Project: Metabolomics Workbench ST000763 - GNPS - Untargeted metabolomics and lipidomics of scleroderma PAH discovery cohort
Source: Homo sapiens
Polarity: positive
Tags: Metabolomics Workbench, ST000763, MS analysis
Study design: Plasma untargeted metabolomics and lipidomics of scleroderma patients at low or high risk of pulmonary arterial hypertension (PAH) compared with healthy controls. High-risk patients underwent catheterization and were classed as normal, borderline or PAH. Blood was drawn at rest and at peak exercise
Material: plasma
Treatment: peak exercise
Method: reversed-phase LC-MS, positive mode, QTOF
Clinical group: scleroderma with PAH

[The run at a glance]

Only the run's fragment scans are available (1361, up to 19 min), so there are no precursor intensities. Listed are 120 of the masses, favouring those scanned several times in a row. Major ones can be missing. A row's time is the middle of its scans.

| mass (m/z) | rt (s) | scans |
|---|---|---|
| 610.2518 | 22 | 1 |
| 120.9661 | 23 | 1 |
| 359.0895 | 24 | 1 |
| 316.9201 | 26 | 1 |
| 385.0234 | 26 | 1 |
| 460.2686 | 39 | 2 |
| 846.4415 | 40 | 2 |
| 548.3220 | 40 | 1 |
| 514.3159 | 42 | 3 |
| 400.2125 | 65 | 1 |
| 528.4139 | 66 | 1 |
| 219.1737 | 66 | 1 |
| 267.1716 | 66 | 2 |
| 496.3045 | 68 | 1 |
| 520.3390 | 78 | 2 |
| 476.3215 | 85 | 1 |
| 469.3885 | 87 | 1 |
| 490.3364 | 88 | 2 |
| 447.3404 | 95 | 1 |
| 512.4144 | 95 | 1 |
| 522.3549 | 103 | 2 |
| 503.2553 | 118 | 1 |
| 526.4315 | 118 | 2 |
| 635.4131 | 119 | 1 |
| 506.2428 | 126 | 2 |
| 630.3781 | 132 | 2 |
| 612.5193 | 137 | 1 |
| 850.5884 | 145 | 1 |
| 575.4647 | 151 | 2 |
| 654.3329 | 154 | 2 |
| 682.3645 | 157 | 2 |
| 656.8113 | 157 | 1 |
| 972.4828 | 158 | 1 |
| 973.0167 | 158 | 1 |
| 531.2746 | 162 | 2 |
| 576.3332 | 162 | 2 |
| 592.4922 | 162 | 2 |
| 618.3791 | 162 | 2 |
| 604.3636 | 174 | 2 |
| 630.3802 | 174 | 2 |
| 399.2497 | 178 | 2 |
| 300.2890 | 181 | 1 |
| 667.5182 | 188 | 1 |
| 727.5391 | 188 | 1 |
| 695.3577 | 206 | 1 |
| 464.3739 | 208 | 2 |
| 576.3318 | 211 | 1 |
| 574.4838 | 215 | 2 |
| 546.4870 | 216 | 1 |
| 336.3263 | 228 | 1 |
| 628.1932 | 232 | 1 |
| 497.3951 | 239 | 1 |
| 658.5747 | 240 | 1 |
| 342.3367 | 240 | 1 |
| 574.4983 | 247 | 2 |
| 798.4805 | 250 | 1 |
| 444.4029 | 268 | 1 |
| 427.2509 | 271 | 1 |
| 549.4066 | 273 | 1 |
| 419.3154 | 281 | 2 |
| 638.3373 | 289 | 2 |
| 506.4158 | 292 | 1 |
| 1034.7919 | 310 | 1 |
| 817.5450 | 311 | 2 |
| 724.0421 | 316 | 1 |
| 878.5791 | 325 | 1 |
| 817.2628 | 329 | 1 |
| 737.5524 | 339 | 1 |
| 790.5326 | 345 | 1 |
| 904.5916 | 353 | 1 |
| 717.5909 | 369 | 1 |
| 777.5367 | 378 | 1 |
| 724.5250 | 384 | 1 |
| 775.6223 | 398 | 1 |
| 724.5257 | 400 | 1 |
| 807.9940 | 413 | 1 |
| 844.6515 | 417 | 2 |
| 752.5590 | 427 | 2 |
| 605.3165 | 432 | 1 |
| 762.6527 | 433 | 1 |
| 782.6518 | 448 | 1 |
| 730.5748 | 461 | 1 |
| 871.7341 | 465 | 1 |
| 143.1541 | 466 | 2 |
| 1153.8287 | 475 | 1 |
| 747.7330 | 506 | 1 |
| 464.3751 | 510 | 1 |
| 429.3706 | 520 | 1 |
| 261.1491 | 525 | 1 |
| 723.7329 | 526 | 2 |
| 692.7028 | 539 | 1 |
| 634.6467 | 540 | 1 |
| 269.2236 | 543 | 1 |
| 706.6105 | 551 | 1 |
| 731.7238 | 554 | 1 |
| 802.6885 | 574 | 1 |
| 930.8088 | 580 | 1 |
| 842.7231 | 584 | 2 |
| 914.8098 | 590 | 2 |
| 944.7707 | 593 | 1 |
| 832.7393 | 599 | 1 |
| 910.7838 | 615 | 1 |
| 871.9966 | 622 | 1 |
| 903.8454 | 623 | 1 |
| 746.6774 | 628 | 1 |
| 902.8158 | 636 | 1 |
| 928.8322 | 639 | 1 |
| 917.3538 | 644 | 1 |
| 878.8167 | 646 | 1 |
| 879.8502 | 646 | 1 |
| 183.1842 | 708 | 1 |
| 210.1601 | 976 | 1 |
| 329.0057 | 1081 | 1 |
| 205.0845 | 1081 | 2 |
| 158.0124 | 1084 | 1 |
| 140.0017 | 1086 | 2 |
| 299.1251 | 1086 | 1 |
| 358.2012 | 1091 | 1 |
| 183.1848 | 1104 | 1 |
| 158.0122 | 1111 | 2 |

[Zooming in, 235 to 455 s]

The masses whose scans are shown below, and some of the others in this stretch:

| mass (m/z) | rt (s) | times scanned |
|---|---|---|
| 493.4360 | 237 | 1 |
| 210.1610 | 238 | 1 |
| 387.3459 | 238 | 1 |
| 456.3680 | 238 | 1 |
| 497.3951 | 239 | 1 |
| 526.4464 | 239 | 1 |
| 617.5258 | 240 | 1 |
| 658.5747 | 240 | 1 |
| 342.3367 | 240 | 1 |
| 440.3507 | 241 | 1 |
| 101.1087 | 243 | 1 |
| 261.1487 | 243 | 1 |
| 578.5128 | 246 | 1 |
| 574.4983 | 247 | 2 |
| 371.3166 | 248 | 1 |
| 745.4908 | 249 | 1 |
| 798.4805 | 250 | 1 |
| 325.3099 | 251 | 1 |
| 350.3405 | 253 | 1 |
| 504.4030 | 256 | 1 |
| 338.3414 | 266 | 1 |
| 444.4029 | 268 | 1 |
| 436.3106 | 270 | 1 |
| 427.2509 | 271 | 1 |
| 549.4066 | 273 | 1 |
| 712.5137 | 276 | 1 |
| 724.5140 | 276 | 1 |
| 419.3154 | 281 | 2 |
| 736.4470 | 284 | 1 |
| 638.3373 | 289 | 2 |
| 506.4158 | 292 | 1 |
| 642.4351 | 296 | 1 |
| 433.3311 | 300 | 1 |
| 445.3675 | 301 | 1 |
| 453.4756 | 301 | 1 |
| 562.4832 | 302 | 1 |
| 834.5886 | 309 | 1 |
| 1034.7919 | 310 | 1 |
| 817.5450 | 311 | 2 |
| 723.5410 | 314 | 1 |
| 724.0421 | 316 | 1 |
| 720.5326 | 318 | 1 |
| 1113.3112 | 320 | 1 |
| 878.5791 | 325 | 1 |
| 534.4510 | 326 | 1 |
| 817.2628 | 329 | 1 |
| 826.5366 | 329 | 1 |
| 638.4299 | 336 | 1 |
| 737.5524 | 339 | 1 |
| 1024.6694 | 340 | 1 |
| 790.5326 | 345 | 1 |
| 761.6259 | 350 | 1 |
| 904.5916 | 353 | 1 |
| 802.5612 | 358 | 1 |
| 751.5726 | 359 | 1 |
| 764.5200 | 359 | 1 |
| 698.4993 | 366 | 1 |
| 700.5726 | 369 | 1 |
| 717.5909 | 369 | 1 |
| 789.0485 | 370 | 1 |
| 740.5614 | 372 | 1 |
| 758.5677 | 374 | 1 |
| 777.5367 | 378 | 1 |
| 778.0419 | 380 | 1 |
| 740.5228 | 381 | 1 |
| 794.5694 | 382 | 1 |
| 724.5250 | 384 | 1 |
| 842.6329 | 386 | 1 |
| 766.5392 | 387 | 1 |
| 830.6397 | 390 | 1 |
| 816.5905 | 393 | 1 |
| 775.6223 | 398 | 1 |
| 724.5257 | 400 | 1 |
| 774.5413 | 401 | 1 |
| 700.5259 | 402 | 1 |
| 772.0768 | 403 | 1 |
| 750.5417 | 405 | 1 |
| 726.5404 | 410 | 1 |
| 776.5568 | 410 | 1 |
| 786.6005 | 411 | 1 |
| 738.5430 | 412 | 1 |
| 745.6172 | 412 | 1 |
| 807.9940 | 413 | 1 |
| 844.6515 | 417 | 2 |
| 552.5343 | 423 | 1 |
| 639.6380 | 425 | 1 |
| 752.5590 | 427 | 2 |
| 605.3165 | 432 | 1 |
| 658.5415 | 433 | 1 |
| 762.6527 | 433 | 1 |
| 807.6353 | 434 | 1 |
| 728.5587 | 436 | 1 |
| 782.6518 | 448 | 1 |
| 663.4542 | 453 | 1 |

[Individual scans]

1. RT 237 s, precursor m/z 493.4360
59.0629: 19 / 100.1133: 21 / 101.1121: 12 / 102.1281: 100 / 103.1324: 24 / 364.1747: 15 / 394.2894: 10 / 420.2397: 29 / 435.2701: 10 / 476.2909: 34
By mass alone: 102.1281 C6H16N+.

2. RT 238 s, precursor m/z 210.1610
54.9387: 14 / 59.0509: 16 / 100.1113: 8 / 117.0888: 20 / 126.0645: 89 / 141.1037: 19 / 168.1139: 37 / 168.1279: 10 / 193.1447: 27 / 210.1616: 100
Likely formula C11H19N3O ([M+H]+, ion C11H20N3O+).

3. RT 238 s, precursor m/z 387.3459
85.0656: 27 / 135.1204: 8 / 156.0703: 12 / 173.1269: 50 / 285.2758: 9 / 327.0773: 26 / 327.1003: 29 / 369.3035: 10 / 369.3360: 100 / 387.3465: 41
Likely formula C23H46O4 ([M+H]+, ion C23H47O4+). This scan alone may not settle the call.
Peak assignments:
- 387.3465 C23H47O4+ (precursor)
- 369.3360 C23H45O3+ loss of H2O
- 85.0656 C5H9O+

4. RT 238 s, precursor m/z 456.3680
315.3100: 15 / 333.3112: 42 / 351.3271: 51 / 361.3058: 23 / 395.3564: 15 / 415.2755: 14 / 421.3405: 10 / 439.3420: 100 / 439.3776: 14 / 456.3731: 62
Mass differences fit NH3 to 439.3420.

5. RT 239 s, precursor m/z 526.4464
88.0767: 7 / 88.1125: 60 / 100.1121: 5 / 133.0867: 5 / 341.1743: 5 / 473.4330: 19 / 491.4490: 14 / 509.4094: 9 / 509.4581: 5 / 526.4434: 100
By mass alone: 133.0867 C6H13O3+, 100.1121 C6H14N+, 88.1125 C5H14N+.

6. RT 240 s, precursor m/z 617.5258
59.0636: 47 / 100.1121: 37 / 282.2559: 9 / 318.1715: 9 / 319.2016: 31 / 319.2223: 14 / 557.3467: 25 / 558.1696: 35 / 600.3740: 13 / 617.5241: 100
Composition C38H69N2O4+; not identified further. This ion alone may not settle the call.

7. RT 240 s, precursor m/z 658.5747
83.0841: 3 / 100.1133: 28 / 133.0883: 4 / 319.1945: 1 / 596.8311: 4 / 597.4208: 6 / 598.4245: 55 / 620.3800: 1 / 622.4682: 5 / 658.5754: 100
Ion formula probably C42H76NO4+. This scan alone may not settle the call.

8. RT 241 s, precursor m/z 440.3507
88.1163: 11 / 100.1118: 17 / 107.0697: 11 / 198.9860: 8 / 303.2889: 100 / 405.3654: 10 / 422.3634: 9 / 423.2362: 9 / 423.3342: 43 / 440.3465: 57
By mass alone: 107.0697 C4H11O3+, 100.1118 C6H14N+.

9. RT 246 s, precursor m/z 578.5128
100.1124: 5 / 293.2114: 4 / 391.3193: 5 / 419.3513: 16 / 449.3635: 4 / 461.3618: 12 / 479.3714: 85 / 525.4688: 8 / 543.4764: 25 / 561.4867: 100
Likely formula C36H64O4 ([M+NH4]+, ion C36H68NO4+). This scan alone may not settle the call.
Structure candidates for C36H64O4 [M+NH4]+, most likely first:
- 24% CCCCCCC1C=CC(CCCCCCCC(=O)O)C(C=CCCCCCCCC(=O)O)C1CCCCCC
- 10% CCCCCC=CCC1C(CCCCCC)C=CC(CCCCCCCC(=O)O)C1CCCCCCCC(=O)O
- 6% CCCCCC1C=CC(CCCCCCCCC(=O)O)C(C=CCCCCCCCCC(=O)O)C1CCCCC
- 60% something else
Peak assignments:
- 561.4867 C36H65O4+ loss of NH3
- 543.4764 C36H63O3+ loss of H2O + NH3
- 525.4688 C36H61O2+ loss of 2 H2O + NH3
- 449.3635 C28H49O4+
- 419.3513 C27H47O3+
- 391.3193 C25H43O3+

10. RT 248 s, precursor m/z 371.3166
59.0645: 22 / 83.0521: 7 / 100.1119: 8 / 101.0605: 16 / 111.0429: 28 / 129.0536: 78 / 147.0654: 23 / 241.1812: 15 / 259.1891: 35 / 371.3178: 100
Composition C22H43O4+; not identified further. This scan alone may not settle the call.

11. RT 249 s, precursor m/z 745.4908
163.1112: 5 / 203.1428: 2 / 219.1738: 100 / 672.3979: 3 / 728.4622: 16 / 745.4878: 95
[M+NH4]+ of C44H61N3O6; best candidate, uncertain: CC(C)(C)c1cc(Cn2c(=O)n(Cc3cc(C(C)(C)C)c(O)c(C(C)(C)C)c3)c(=O)n(Cc3cc(C(C)(C)C)c(O)c(C(C)(C)C)c3)c2=O)ccc1O. Likely class: Benzene and substituted derivatives.
Structure candidates for C44H61N3O6 [M+NH4]+, most likely first:
- 67% CC(C)(C)c1cc(Cn2c(=O)n(Cc3cc(C(C)(C)C)c(O)c(C(C)(C)C)c3)c(=O)n(Cc3cc(C(C)(C)C)c(O)c(C(C)(C)C)c3)c2=O)ccc1O
- 33% something else
Peak assignments:
- 745.4878 C44H65N4O6+ (precursor)
- 728.4622 C44H62N3O6+ loss of NH3
- 219.1738 C15H23O+
- 163.1112 C11H15O+

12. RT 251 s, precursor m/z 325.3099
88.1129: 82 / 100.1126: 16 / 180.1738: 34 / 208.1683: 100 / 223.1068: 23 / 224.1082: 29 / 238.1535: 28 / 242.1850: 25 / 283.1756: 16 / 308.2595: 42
Ion formula probably C21H41O2+. This scan alone may not settle the call.

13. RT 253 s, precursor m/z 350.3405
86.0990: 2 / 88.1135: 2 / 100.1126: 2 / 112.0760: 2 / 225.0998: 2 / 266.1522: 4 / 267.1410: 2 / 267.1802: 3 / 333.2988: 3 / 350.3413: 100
Ion formula probably C23H44NO+. This spectrum alone may not be enough to confirm it.

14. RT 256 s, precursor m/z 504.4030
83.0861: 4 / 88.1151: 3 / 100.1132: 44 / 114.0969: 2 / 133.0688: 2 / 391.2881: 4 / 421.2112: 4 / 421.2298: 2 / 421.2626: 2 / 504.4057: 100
Ion formula probably C31H54NO4+. This scan alone may not settle the call.

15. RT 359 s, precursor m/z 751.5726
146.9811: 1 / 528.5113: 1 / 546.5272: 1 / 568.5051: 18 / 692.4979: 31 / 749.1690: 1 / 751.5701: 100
[M+Na]+ of SM 36:2;O2, C41H81N2O6P.
Peak assignments:
- 751.5701 C41H81N2NaO6P+ (precursor)
- 692.4979 C38H72NNaO6P+ loss of C3H9N
- 568.5051 C36H67NNaO2+

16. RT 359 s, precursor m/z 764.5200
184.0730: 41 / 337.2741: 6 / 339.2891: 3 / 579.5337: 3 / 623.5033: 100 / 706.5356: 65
Composition C43H75NO8P+; not identified further. Likely class: Glycerophospholipids.
Peak assignments:
- 623.5033 C41H67O4+
- 337.2741 C21H37O3+
- 184.0730 C5H15NO4P+

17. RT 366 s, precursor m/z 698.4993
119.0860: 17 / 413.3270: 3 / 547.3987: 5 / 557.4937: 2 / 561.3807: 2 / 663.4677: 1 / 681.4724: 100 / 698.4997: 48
Ion formula probably C42H68NO7+.
Peak assignments:
- 698.4997 C42H68NO7+ (precursor)
- 681.4724 C42H65O7+ loss of NH3
- 547.3987 C33H55O6+
- 119.0860 C9H11+

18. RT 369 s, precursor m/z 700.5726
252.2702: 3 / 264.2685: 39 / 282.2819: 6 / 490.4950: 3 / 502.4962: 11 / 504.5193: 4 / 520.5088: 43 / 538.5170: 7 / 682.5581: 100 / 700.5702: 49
HexCer 18:1;O2/16:0, C40H77NO8, [M+H]+; hexosylceramide by its class-specific fragments.
Peak assignments:
- 700.5702 C40H78NO8+ (precursor)
- 682.5581 C40H76NO7+ loss of H2O
- 538.5170 C34H68NO3+
- 520.5088 C34H66NO2+
- 502.4962 C34H64NO+
- 264.2685 C18H34N+

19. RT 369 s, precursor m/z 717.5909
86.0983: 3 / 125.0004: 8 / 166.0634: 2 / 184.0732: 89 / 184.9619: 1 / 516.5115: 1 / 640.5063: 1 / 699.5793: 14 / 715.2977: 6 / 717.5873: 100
sphingomyelin; SM 35:1;O2; C40H81N2O6P; [M+H]+.
Peak assignments:
- 717.5873 C40H82N2O6P+ (precursor)
- 699.5793 C40H80N2O5P+ loss of H2O
- 184.0732 C5H15NO4P+
- 125.0004 C2H6O4P+

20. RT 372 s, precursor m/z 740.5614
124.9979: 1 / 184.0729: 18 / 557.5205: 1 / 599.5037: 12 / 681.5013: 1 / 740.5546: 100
[M+H]+ of PC O-34:4, C42H78NO7P (rule-based lipid annotation).
Peak assignments:
- 740.5546 C42H79NO7P+ (precursor)
- 599.5037 C39H67O4+
- 184.0729 C5H15NO4P+

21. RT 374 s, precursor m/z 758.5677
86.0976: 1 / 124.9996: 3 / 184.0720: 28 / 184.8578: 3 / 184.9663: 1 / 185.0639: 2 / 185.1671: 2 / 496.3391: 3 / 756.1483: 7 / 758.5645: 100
phosphatidylcholine; PC 34:2; C42H80NO8P; [M+H]+.
Peak assignments:
- 758.5645 C42H81NO8P+ (precursor)
- 496.3391 C24H51NO7P+
- 124.9996 C2H6O4P+

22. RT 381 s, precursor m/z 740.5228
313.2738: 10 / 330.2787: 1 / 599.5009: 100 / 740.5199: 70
Composition C41H75NO8P+; not identified further. Likely class: Glycerophospholipids.
Peak assignments:
- 740.5199 C41H75NO8P+ (precursor)
- 599.5009 C39H67O4+
- 313.2738 C19H37O3+

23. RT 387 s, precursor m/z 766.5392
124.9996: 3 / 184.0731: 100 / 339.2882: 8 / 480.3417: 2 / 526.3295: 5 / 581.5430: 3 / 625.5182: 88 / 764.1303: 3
Composition C43H77NO8P+; not identified further. Likely class: Glycerophospholipids.
Peak assignments:
- 625.5182 C41H69O4+
- 526.3295 C28H49NO6P+
- 339.2882 C21H39O3+
- 184.0731 C5H15NO4P+

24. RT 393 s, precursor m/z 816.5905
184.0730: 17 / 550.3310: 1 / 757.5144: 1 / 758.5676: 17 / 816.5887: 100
Likely formula C48H82NO7P ([M+H]+, ion C48H83NO7P+). Likely class: Glycerophospholipids.
Peak assignments:
- 816.5887 C48H83NO7P+ (precursor)
- 757.5144 C45H74O7P+ loss of C3H9N
- 550.3310 C30H49NO6P+
- 184.0730 C5H15NO4P+

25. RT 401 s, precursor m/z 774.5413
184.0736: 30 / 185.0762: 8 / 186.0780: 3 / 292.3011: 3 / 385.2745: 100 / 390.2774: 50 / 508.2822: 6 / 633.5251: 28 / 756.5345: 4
Composition C45H77NO7P+; not identified further. Likely class: Glycerophospholipids.
Peak assignments:
- 756.5345 C45H75NO6P+ loss of H2O
- 633.5251 C43H69O3+
- 508.2822 C27H43NO6P+
- 385.2745 C25H37O3+
- 184.0736 C5H15NO4P+

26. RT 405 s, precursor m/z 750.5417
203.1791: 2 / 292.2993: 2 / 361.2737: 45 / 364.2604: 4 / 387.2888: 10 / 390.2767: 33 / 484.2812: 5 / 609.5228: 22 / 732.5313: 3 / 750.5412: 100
Likely formula C43H76NO7P ([M+H]+, ion C43H77NO7P+). Likely class: Glycerophospholipids.
Peak assignments:
- 750.5412 C43H77NO7P+ (precursor)
- 732.5313 C43H75NO6P+ loss of H2O
- 484.2812 C25H43NO6P+
- 390.2767 C20H41NO4P+
- 387.2888 C25H39O3+
- 364.2604 C18H39NO4P+
- 361.2737 C23H37O3+
- 292.2993 C20H38N+
- 203.1791 C15H23+

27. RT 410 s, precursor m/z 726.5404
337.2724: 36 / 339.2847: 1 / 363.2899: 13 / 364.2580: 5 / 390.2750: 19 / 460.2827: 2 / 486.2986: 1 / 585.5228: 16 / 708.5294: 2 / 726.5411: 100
[M+H]+ of PE O-36:4, C41H76NO7P.
Peak assignments:
- 726.5411 C41H77NO7P+ (precursor)
- 708.5294 C41H75NO6P+ loss of H2O
- 585.5228 C39H69O3+
- 460.2827 C23H43NO6P+
- 390.2750 C20H41NO4P+
- 363.2899 C23H39O3+
- 337.2724 C21H37O3+

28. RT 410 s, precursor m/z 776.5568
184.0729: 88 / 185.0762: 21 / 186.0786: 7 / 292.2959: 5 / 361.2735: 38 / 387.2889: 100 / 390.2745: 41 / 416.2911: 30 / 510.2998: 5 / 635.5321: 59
Composition C45H79NO7P+; not identified further. Likely class: Glycerophospholipids.
Peak assignments:
- 510.2998 C27H45NO6P+
- 416.2911 C22H43NO4P+
- 390.2745 C24H38O4+•
- 387.2889 C25H39O3+
- 361.2735 C23H37O3+
- 184.0729 C5H15NO4P+

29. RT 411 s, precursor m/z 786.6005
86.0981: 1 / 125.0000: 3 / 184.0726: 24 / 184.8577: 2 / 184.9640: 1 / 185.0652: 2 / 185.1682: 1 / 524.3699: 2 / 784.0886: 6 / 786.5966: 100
phosphatidylcholine; PC 36:2; C44H84NO8P; [M+H]+.
Peak assignments:
- 786.5966 C44H85NO8P+ (precursor)
- 524.3699 C26H55NO7P+
- 184.0726 C5H15NO4P+
- 125.0000 C2H6O4P+

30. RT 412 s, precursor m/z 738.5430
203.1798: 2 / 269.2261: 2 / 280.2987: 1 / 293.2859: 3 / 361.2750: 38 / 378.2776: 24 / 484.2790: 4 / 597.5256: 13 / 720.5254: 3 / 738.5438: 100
Likely formula C42H76NO7P ([M+H]+, ion C42H77NO7P+). Likely class: Glycerophospholipids.
Peak assignments:
- 738.5438 C42H77NO7P+ (precursor)
- 597.5256 C40H69O3+
- 361.2750 C23H37O3+
- 269.2261 C20H29+
- 203.1798 C15H23+

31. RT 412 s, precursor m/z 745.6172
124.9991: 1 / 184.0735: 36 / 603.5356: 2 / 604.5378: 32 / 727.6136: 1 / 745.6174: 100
Lipid: SM 37:1;O2 (C42H85N2O6P, [M+H]+).
Peak assignments:
- 745.6174 C42H86N2O6P+ (precursor)
- 184.0735 C5H15NO4P+

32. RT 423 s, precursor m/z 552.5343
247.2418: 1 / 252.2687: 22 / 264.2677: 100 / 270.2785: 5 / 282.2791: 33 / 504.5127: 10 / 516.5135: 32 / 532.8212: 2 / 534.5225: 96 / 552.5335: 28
The fragments point to ceramide: Cer 18:1;O2/17:0, C35H69NO3, [M+H]+.
Peak assignments:
- 552.5335 C35H70NO3+ (precursor)
- 534.5225 C35H68NO2+ loss of H2O
- 516.5135 C35H66NO+ loss of 2 H2O
- 504.5127 C34H66NO+ loss of CH4O2
- 282.2791 C18H36NO+
- 270.2785 C17H36NO+
- 264.2677 C18H34N+
- 252.2687 C17H34N+

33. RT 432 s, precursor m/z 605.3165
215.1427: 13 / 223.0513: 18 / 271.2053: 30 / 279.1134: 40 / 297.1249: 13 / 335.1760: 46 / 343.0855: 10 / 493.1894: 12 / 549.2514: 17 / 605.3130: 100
Formula C33H50O6P2, ion [M+H]+. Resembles Bis (2,4-di-tert-butylphenyl) pentaerythritol diphosphite (CC(C)(C)c1ccc(OP2OCC3(CO2)COP(Oc2ccc(C(C)(C)C)cc2C(C)(C)C)OC3)c(C(C)(C)C)c1) but not peak for peak; possibly an isomer.
Peak assignments:
- 605.3130 C33H51O6P2+ (precursor)
- 271.2053 C19H27O+
- 223.0513 C11H12O3P+
- 215.1427 C15H19O+

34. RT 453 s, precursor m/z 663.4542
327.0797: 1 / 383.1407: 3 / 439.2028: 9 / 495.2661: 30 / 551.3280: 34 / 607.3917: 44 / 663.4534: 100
[M+H]+ of Tris(2,4-di-tert-butylphenyl)phosphate (C42H63O4P); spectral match. CC(C)(C)c1ccc(OP(=O)(Oc2ccc(C(C)(C)C)cc2C(C)(C)C)Oc2ccc(C(C)(C)C)cc2C(C)(C)C)c(C(C)(C)C)c1. Class: Organic acids and derivatives > Organic phosphoric acids and derivatives.
Peak assignments:
- 663.4534 C42H64O4P+ (precursor)
- 607.3917 C38H56O4P+ loss of C4H8
- 551.3280 C34H48O4P+
- 495.2661 C30H40O4P+
- 439.2028 C26H32O4P+
- 383.1407 C22H24O4P+

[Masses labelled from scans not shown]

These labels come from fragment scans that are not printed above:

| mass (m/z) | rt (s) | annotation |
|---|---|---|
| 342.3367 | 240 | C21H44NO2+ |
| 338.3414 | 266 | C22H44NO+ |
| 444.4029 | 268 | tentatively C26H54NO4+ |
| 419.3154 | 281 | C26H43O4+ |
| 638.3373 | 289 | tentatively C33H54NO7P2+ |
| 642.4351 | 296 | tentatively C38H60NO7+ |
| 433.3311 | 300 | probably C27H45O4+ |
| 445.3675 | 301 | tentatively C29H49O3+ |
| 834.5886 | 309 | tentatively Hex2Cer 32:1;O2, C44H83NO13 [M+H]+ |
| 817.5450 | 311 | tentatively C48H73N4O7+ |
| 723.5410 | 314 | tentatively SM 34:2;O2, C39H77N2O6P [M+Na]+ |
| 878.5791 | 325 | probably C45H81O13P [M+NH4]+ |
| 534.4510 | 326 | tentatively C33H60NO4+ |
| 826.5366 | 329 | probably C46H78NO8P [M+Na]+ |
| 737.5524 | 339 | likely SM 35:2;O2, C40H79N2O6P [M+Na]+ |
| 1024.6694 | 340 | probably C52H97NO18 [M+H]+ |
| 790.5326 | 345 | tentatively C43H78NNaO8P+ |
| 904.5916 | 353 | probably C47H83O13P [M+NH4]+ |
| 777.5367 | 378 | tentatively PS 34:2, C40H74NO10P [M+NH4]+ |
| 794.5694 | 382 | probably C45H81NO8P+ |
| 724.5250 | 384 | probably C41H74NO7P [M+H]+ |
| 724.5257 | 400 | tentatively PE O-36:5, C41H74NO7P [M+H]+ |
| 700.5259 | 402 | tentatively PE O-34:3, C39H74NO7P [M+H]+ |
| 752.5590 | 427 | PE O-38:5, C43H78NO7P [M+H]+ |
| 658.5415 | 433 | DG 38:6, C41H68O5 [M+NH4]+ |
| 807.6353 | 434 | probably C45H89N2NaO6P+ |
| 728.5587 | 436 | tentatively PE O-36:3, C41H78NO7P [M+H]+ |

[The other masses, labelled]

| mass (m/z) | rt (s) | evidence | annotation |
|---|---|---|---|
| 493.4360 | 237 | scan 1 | unassigned |
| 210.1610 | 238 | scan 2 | probably C11H19N3O [M+H]+ |
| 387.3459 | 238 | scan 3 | probably C23H46O4 [M+H]+ |
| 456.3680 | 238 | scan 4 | unassigned |
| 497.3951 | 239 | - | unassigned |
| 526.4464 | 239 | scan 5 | unassigned |
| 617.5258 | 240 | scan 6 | probably C38H69N2O4+ |
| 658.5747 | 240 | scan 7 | tentatively C42H76NO4+ |
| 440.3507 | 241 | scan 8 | unassigned |
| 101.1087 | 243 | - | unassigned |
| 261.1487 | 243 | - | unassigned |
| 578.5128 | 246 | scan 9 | probably C36H64O4 [M+NH4]+ |
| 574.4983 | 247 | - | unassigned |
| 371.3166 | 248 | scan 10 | probably C22H43O4+ |
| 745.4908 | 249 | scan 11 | tentatively CC(C)(C)c1cc(Cn2c(=O)n(Cc3cc(C(C)(C)C)c(O)c(C(C)(C)C)c3)c(=O)n(Cc3cc(C(C)(C)C)c(O)c(C(C)(C)C)c3)c2=O)ccc1O, C44H61N3O6 [M+NH4]+, usually a lab contaminant |
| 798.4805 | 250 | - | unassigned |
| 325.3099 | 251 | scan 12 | tentatively C21H41O2+ |
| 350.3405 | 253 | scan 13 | tentatively C23H44NO+ |
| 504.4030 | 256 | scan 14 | tentatively C31H54NO4+ |
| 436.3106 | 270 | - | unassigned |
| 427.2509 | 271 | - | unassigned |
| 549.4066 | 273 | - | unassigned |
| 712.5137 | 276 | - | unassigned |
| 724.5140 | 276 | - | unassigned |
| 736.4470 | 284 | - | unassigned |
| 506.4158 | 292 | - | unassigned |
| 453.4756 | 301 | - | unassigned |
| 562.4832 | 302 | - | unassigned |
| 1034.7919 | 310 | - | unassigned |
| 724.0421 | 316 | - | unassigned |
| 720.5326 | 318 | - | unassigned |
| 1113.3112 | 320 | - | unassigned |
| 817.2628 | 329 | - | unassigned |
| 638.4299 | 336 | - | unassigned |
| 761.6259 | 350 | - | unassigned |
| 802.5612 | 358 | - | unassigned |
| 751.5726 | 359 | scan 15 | SM 36:2;O2, C41H81N2O6P [M+Na]+ |
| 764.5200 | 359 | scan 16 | C43H75NO8P+ |
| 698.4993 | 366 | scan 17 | tentatively C42H68NO7+ |
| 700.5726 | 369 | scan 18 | HexCer 18:1;O2/16:0, C40H77NO8 [M+H]+ |
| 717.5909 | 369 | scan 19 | SM 35:1;O2, C40H81N2O6P [M+H]+ |
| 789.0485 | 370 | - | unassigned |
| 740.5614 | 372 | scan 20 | PC O-34:4, C42H78NO7P [M+H]+ |
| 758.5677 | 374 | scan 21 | PC 34:2, C42H80NO8P [M+H]+ |
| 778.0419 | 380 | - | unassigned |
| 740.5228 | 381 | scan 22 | C41H75NO8P+ |
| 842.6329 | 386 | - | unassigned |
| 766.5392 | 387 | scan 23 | C43H77NO8P+ |
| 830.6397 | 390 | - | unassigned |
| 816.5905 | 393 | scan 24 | probably C48H82NO7P [M+H]+ |
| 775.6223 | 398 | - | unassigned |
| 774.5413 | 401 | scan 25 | C45H77NO7P+ |
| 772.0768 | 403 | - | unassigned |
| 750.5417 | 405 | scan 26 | probably C43H76NO7P [M+H]+ |
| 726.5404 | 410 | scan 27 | PE O-36:4, C41H76NO7P [M+H]+ |
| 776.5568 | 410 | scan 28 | C45H79NO7P+ |
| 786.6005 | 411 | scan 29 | PC 36:2, C44H84NO8P [M+H]+ |
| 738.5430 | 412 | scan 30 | probably C42H76NO7P [M+H]+ |
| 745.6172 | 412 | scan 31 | SM 37:1;O2, C42H85N2O6P [M+H]+ |
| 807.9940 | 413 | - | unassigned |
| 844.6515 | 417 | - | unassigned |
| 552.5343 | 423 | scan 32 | Cer 18:1;O2/17:0, C35H69NO3 [M+H]+ |
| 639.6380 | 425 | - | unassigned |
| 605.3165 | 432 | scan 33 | tentatively Bis (2,4-di-tert-butylphenyl) pentaerythritol diphosphite or an isomer, C33H50O6P2 [M+H]+, usually a lab contaminant |
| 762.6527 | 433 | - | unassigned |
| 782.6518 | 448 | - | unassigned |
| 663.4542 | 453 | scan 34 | putatively Tris(2,4-di-tert-butylphenyl)phosphate, C42H63O4P [M+H]+, usually a lab contaminant |